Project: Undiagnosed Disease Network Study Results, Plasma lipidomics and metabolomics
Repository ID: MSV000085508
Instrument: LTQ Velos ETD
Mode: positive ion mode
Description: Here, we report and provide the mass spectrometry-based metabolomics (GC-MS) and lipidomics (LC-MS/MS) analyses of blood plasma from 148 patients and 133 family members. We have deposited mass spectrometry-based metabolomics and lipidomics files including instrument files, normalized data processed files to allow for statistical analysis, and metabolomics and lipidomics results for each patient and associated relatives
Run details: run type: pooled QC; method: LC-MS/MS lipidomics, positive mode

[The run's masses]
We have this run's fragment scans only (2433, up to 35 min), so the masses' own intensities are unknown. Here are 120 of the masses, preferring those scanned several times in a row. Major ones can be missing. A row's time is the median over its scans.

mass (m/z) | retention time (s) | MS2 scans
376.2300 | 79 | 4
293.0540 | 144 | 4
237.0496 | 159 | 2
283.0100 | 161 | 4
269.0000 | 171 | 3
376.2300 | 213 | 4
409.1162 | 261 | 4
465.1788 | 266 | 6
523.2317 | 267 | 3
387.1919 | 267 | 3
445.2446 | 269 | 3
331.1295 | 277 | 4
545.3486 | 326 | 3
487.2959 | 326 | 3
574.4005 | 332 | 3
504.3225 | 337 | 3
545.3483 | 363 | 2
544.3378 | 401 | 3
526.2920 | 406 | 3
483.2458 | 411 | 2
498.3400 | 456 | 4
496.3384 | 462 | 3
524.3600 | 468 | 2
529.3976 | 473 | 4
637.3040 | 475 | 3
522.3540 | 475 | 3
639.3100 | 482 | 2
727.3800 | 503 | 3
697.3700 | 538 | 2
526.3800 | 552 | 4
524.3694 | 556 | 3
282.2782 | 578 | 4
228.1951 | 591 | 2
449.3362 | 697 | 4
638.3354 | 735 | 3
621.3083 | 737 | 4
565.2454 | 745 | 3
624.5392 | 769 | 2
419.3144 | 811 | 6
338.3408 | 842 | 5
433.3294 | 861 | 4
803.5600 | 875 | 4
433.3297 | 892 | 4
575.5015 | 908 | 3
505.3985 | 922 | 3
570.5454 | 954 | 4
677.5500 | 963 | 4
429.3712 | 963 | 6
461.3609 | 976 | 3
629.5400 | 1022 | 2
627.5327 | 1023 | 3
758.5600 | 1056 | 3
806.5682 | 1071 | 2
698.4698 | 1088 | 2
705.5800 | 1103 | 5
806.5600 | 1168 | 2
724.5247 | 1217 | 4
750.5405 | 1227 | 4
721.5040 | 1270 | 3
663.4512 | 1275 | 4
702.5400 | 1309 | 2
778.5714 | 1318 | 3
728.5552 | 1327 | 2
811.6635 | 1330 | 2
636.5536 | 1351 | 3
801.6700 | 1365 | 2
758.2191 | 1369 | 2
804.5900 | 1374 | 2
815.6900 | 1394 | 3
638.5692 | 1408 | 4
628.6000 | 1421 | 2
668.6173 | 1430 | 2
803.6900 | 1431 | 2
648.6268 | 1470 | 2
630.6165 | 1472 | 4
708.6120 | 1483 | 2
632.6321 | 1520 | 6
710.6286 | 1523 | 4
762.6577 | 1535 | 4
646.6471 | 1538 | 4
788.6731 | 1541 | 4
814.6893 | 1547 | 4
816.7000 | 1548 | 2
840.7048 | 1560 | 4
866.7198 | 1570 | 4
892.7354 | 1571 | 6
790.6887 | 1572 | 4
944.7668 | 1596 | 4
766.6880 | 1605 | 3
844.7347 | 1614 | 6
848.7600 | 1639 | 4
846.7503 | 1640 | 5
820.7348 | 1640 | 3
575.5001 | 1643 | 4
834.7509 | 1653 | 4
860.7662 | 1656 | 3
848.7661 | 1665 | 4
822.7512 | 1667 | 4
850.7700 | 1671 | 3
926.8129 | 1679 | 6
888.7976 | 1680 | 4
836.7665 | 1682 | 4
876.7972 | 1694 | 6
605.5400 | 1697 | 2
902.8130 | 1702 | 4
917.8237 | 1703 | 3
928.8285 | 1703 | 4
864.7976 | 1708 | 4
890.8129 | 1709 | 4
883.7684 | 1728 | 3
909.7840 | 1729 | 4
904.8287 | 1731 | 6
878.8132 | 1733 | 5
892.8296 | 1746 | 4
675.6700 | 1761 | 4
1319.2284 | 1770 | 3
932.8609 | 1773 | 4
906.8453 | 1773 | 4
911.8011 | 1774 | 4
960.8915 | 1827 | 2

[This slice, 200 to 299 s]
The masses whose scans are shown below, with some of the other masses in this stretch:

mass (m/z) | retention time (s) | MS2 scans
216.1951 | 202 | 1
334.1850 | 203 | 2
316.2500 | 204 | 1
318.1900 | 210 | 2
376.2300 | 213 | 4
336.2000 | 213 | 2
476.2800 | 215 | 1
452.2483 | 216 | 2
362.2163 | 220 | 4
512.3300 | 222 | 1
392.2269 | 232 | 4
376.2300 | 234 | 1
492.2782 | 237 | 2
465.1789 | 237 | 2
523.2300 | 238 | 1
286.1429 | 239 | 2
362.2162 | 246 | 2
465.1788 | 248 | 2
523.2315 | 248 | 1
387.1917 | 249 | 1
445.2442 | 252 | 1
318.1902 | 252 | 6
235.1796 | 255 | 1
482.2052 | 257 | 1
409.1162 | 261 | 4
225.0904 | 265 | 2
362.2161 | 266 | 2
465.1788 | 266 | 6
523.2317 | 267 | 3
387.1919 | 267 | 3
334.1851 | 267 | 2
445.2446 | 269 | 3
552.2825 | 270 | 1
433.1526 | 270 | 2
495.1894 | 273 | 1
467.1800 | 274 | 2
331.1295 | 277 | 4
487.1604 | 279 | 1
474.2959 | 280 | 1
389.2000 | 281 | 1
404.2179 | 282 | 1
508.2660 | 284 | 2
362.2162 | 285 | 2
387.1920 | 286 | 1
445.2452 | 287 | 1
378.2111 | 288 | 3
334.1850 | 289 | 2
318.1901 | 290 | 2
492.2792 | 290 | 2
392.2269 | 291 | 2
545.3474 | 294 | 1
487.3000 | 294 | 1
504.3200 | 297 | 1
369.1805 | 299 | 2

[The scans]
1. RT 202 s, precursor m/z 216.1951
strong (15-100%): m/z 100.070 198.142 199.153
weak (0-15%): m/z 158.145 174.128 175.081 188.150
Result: Ion formula probably C12H26NO2+.

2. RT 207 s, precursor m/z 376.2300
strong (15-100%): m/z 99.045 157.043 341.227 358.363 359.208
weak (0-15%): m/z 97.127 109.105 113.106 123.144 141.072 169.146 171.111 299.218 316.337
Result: Ion formula probably C18H34NO7+. This scan alone may not settle the call.

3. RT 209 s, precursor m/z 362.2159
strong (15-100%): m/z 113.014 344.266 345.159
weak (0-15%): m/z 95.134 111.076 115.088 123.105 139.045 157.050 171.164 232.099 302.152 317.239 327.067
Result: Composition C17H32NO7+; not identified further. This scan alone may not settle the call. Some main peaks are unassigned, so the spectrum may be mixed.

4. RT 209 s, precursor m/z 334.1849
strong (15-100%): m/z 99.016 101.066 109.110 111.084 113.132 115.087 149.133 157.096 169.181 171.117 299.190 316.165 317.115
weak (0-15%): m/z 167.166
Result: Composition C15H28NO7+; not identified further. This scan alone may not settle the call. Some main peaks are unassigned, so the spectrum may be mixed.

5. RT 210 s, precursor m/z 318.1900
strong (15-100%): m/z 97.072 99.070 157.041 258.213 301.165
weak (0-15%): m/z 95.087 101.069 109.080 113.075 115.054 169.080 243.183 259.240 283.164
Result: Ion formula probably C15H28NO6+. This scan alone may not settle the call.
Fragment ions: 115.054 C9H7+ | 301.165 C15H25O6+

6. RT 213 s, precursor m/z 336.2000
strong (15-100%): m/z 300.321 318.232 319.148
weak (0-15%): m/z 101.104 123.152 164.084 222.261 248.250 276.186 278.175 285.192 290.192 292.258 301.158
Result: Ion formula probably C15H30NO7+. This scan alone may not settle the call.

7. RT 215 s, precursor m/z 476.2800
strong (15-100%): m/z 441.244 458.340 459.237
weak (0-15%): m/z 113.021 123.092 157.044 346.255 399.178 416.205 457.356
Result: Neutral losses: H2O + NH3 to 441.244. By mass alone: 123.092 C7H11N2+. No formula scored well. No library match.

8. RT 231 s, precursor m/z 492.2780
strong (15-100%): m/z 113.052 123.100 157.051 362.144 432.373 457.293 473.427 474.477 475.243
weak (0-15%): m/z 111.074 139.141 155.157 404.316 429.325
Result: Composition C23H42NO10+; not identified further. This scan alone may not settle the call.

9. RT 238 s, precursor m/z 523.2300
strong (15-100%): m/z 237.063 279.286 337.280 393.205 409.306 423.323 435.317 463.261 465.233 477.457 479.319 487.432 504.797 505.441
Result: Ion formula probably C28H36NaO8+. This scan alone may not settle the call.

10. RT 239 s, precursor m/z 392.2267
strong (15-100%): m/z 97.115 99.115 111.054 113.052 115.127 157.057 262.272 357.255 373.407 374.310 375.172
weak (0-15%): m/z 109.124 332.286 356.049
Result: Ion formula probably C18H34NO8+. This scan alone may not settle the call.

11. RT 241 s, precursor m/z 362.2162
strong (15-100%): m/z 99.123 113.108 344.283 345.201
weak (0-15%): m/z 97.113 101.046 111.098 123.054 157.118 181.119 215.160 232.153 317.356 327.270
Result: Composition C17H32NO7+; not identified further. This scan alone may not settle the call. Some main peaks are unassigned, so the spectrum may be mixed.

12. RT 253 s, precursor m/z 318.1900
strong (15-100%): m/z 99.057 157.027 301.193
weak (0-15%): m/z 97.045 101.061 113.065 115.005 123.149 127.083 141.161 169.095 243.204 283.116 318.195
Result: Composition C15H28NO6+; not identified further. This scan alone may not settle the call. Some main peaks are unassigned, so the spectrum may be mixed.

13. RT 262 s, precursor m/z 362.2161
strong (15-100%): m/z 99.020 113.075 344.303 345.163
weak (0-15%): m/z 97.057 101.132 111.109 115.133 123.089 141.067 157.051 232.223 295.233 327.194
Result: Composition C17H32NO7+; not identified further. This scan alone may not settle the call. Some main peaks are unassigned, so the spectrum may be mixed.

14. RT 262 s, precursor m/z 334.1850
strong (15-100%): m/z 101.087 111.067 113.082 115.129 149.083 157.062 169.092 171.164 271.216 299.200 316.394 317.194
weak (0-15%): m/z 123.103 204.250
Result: Composition C15H28NO7+; not identified further. This scan alone may not settle the call. Some main peaks are unassigned, so the spectrum may be mixed.

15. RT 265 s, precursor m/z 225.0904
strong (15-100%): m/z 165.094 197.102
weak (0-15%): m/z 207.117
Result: Ion formula probably C15H13O2+. This scan alone may not settle the call. Some main peaks are unassigned, so the spectrum may be mixed.

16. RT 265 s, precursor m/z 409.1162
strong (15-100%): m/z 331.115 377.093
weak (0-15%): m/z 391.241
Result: Likely metal adduct ion. This scan alone may not settle the call.

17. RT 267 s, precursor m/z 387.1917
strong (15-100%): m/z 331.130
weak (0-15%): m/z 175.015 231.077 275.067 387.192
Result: Neutral losses: C4H8 to 331.130. Candidate ion formulas, none certain: C19H32O6P+ 0.56; C24H28NaO3+ 0.09. Assuming C19H32O6P+: peaks explained: 331.130 C15H24O6P+, 275.067 C11H16O6P+, 231.077 C10H16O4P+, 175.015 C6H8O4P+. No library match.

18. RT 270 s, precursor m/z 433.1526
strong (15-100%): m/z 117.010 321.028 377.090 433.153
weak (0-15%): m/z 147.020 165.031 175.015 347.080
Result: Ion formula probably C19H31O7P2+.
Fragment ions: 147.020 C5H8O3P+ | 165.031 C5H10O4P+ | 175.015 C6H8O4P+ | 321.028 C11H15O7P2+ | 347.080 C14H21O6P2+ | 377.090 C15H23O7P2+ | 433.153 C19H31O7P2+ (precursor)
Candidates for C19H30O7P2 [M+H]+, with the chance of each: CC(C)(C)c1ccc(OP2(=O)OCC3(COP(=O)(O)C3)CO2)c(C(C)(C)C)c1 (in silico): 0.16 | other: 0.84

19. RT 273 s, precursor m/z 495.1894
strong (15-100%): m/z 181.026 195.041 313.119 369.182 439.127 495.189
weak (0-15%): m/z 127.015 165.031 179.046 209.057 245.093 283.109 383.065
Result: Neutral losses: C4H8 to 439.127. Candidate ion formulas, none certain: C21H37O9P2+ 0.82. Top candidate: [M+H]+ of C21H36O9P2. Assuming C21H37O9P2+: fragments: 439.127 C17H29O9P2+, 383.065 C13H21O9P2+, 369.182 C19H30O5P+, 313.119 C15H22O5P+, 283.109 C14H20O4P+, 245.093 C11H18O4P+, 209.057 C7H14O5P+, 195.041 C6H12O5P+, 181.026 C5H10O5P+, 179.046 C6H12O4P+, 165.031 C5H10O4P+, 127.015 C2H8O4P+. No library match.

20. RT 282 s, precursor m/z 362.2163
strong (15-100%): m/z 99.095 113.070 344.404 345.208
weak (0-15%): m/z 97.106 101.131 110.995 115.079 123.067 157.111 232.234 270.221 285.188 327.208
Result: Composition C17H32NO7+; not identified further. This scan alone may not settle the call. Some main peaks are unassigned, so the spectrum may be mixed.

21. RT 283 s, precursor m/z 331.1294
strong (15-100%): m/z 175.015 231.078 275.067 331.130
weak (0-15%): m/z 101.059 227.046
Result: Ion formula probably C15H24O6P+.
Fragment ions: 101.059 C5H9O2+ | 175.015 C6H8O4P+ | 227.046 C10H12O4P+ | 231.078 C10H16O4P+ | 275.067 C11H16O6P+ | 331.130 C15H24O6P+ (precursor)
Candidates for C15H23O6P [M+H]+, with the chance of each: CCCCOP(=O)(OCC1(CO)COC1)Oc1ccccc1 (in silico): 0.15 | other: 0.85

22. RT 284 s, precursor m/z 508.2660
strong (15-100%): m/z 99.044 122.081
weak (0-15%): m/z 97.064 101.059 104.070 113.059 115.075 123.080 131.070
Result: By mass alone: 123.080 C8H11O+, 122.081 C4H12NO3+, 113.059 C6H9O2+, 104.070 C4H10NO2+, 101.059 C5H9O2+, 99.044 C5H7O2+, 97.064 C6H9O+. No formula scored well. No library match.

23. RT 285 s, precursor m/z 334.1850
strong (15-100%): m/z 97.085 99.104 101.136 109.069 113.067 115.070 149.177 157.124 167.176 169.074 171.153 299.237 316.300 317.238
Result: Composition C15H28NO7+; not identified further. This scan alone may not settle the call.

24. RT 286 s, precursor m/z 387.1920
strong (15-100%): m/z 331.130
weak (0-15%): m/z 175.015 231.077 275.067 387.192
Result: Neutral losses: C4H8 to 331.130. Candidate ion formulas, none certain: C19H32O6P+ 0.43. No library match.

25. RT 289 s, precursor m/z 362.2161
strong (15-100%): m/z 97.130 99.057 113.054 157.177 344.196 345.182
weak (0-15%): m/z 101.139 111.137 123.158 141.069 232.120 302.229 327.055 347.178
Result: Composition C17H32NO7+; not identified further. This scan alone may not settle the call. Some main peaks are unassigned, so the spectrum may be mixed.

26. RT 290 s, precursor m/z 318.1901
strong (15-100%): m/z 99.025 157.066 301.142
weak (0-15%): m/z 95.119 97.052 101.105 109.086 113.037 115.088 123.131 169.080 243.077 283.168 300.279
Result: Composition C15H28NO6+; not identified further. This scan alone may not settle the call. Some main peaks are unassigned, so the spectrum may be mixed.

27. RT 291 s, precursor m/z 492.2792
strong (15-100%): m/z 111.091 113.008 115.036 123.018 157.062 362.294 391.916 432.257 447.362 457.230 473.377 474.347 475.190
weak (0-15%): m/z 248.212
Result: Composition C23H42NO10+; not identified further. This scan alone may not settle the call.

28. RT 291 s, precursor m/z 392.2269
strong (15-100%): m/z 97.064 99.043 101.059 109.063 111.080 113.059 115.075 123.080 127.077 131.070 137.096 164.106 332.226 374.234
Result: Ion formula probably C18H34NO8+.
Fragment ions: 97.064 C6H9O+ | 99.043 C5H7O2+ | 101.059 C5H9O2+ | 111.080 C7H11O+ | 113.059 C6H9O2+ | 115.075 C6H11O2+ | 123.080 C8H11O+ | 131.070 C6H11O3+ | 137.096 C9H13O+ | 164.106 C10H14NO+

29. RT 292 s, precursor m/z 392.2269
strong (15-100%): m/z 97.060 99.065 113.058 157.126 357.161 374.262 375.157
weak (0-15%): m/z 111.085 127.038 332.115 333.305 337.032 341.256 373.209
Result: Ion formula probably C18H34NO8+. This scan alone may not settle the call.

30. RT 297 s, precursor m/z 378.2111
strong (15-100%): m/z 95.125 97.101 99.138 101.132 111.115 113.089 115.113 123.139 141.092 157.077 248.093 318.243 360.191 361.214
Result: By mass alone: 101.132 C7H17+, 97.101 C7H13+. No formula scored well. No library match.

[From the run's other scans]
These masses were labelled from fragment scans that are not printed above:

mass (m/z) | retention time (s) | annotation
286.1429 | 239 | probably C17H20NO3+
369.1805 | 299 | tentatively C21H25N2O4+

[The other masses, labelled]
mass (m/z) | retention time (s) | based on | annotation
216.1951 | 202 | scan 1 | tentatively C12H26NO2+
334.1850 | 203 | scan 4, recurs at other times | probably C15H28NO7+ (the spectrum may be mixed) (perhaps background, or a peak's tail)
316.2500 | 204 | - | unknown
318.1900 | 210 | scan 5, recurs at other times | tentatively C15H28NO6+ (perhaps background, or a peak's tail)
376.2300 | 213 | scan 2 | tentatively C18H34NO7+
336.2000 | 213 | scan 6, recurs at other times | tentatively C15H30NO7+ (perhaps background, or a peak's tail)
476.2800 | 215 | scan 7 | unknown
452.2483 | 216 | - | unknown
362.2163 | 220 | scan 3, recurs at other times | probably C17H32NO7+ (the spectrum may be mixed) (perhaps background, or a peak's tail)
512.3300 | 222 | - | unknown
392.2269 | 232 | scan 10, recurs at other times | tentatively C18H34NO8+ (perhaps background, or a peak's tail)
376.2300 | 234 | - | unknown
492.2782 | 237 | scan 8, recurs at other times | probably C23H42NO10+ (perhaps background, or a peak's tail)
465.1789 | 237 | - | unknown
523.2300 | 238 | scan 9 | tentatively C28H36NaO8+
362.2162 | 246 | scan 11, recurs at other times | probably C17H32NO7+ (the spectrum may be mixed) (perhaps background, or a peak's tail)
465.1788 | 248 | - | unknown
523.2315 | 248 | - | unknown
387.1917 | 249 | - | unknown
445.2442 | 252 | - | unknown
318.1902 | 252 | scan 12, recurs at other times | probably C15H28NO6+ (the spectrum may be mixed) (perhaps background, or a peak's tail)
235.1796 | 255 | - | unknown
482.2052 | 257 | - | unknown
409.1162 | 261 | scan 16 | probably a metal adduct ion
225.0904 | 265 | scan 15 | tentatively C15H13O2+ (the spectrum may be mixed)
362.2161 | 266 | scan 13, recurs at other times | probably C17H32NO7+ (the spectrum may be mixed) (perhaps background, or a peak's tail)
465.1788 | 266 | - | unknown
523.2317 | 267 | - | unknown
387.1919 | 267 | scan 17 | unknown
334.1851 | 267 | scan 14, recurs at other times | probably C15H28NO7+ (the spectrum may be mixed) (perhaps background, or a peak's tail)
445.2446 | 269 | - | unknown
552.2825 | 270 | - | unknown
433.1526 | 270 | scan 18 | tentatively C19H31O7P2+
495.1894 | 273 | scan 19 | unknown
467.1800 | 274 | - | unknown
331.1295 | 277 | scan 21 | tentatively C15H24O6P+
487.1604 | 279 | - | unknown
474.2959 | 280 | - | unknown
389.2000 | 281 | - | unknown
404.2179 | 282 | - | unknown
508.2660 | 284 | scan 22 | unknown
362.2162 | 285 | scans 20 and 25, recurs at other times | probably C17H32NO7+ (the spectrum may be mixed) (perhaps background, or a peak's tail)
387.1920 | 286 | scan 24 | unknown
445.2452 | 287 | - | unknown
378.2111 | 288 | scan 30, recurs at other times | unknown (perhaps background, or a peak's tail)
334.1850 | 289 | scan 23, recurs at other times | probably C15H28NO7+ (perhaps background, or a peak's tail)
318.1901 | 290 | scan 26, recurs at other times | probably C15H28NO6+ (the spectrum may be mixed) (perhaps background, or a peak's tail)
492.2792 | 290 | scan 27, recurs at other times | probably C23H42NO10+ (perhaps background, or a peak's tail)
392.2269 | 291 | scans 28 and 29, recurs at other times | tentatively C18H34NO8+ (perhaps background, or a peak's tail)
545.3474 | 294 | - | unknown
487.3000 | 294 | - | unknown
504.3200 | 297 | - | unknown